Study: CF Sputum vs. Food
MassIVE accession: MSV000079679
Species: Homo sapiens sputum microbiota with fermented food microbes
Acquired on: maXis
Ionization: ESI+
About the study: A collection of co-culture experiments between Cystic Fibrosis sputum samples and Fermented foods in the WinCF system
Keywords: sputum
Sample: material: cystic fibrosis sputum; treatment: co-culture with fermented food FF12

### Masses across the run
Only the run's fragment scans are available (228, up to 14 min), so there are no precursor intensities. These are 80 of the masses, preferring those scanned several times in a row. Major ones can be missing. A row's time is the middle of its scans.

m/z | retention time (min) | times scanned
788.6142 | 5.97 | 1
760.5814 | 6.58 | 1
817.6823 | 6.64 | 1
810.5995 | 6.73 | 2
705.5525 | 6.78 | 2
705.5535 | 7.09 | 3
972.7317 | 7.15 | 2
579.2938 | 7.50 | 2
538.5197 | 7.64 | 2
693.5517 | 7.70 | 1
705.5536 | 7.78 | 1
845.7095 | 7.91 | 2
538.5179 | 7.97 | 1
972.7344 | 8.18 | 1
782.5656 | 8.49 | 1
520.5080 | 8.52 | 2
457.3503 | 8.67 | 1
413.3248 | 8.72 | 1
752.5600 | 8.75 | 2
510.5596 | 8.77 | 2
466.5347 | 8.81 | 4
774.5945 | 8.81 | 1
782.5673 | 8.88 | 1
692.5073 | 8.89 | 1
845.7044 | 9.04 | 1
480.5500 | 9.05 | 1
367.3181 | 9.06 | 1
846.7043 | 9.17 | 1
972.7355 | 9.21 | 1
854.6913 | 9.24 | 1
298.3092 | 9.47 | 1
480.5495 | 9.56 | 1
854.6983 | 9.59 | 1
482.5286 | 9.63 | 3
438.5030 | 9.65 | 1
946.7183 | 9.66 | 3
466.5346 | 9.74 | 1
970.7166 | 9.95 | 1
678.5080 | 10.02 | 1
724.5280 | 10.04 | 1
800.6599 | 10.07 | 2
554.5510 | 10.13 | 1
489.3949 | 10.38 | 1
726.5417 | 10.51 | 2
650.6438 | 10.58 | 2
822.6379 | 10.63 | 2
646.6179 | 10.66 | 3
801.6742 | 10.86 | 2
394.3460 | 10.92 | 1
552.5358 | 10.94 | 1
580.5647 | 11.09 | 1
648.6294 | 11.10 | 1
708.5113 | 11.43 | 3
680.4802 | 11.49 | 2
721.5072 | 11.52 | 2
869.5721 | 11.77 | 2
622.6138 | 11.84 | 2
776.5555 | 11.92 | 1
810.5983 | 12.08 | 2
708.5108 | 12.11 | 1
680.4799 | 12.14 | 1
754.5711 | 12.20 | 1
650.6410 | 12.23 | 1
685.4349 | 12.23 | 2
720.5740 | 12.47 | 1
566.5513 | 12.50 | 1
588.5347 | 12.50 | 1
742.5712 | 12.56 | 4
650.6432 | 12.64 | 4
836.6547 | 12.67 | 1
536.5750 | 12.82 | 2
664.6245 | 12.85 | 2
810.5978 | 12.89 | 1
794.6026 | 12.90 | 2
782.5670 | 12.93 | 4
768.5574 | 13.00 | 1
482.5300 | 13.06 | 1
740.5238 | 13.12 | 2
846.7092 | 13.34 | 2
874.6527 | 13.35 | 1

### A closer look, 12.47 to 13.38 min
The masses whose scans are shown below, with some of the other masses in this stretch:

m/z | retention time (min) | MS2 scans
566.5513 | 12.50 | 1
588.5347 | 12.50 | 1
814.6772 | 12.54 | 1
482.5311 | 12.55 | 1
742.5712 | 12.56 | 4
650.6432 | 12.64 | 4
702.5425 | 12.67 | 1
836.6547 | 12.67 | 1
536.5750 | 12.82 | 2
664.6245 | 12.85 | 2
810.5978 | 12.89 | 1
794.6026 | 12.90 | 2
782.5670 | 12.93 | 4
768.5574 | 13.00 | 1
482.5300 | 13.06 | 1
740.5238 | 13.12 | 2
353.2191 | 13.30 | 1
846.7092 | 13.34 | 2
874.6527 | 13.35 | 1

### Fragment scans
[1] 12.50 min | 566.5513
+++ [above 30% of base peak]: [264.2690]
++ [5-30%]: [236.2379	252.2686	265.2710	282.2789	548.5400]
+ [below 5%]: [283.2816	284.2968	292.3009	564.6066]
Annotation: Fragments are those of a ceramide. Mass fits Cer 18:1;O2/18:0, C36H71NO3, as [M+H]+. Double-bond positions are not determined.

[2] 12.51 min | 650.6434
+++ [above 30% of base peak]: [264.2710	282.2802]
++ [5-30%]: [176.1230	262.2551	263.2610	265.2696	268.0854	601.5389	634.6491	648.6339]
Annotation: Fragments are those of a ceramide. Mass fits Cer 18:1;O2/24:0, C42H83NO3, as [M+H]+. Double-bond positions are not determined.

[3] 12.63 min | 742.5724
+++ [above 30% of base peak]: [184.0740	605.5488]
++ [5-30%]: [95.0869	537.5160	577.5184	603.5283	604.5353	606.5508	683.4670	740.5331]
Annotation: [M+H]+ of PC O-34:3, C42H80NO7P (rule-based lipid annotation).

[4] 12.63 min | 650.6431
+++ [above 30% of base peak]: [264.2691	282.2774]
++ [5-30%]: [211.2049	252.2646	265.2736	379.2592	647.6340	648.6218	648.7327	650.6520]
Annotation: Fragments are those of a ceramide. Mass fits Cer 18:1;O2/24:0, C42H83NO3, as [M+H]+. Double-bond positions are not determined.

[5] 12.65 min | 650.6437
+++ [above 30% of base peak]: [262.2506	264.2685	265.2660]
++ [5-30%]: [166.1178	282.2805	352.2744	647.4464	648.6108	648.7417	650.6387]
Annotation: ceramide; Cer 18:1;O2/24:0; C42H83NO3; [M+H]+. Double-bond positions are not determined.

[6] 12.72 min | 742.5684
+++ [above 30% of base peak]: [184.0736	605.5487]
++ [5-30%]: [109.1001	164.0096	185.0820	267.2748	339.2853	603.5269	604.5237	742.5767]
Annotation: Unassigned.

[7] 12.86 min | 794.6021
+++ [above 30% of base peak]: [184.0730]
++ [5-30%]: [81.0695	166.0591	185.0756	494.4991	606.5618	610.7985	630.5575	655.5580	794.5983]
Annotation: ether phosphatidylcholine; PC O-38:5; C46H84NO7P; [M+H]+. Sum composition; the individual chains are not resolved.

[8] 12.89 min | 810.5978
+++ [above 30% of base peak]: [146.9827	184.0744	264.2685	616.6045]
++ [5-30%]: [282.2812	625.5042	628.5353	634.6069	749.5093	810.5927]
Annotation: Ion formula probably C46H85NO8P+. Estimated probability 0.58.

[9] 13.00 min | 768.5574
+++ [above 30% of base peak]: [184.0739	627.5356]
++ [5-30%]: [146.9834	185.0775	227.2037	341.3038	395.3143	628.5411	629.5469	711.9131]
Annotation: Ion formula probably C43H79NO8P+. Estimated probability 0.60.

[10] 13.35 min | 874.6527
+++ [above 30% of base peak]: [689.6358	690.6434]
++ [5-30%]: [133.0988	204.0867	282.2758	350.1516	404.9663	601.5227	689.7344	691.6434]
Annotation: Likely the lipid PS 42:1 (C48H92NO10P, [M+H]+). Estimated probability 0.75.

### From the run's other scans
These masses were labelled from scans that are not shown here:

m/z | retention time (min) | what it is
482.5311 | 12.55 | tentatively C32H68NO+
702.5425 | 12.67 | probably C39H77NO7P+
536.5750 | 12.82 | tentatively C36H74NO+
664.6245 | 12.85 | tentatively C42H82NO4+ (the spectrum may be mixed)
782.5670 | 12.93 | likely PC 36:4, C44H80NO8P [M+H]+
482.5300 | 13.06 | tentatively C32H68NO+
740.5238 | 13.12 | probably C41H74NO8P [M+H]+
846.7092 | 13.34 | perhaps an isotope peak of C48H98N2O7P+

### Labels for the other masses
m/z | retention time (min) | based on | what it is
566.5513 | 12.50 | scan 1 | Cer 18:1;O2/18:0, C36H71NO3 [M+H]+
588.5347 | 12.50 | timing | probably [M+Na]+ of the molecule that gives 566.5513 (Cer 18:1;O2/18:0)
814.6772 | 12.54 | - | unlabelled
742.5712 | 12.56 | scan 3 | PC O-34:3, C42H80NO7P [M+H]+
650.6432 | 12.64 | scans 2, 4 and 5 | Cer 18:1;O2/24:0, C42H83NO3 [M+H]+
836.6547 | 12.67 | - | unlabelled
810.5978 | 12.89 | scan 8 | tentatively C46H85NO8P+
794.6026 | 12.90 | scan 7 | PC O-38:5, C46H84NO7P [M+H]+
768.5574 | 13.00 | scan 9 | tentatively C43H79NO8P+
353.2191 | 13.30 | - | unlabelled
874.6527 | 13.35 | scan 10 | likely PS 42:1, C48H92NO10P [M+H]+

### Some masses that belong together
- At 12.50 min, 2 masses probably come from one molecule, Cer 18:1;O2/18:0 (C36H71NO3): 566.5513 [M+H]+ and 588.5347 [M+Na]+.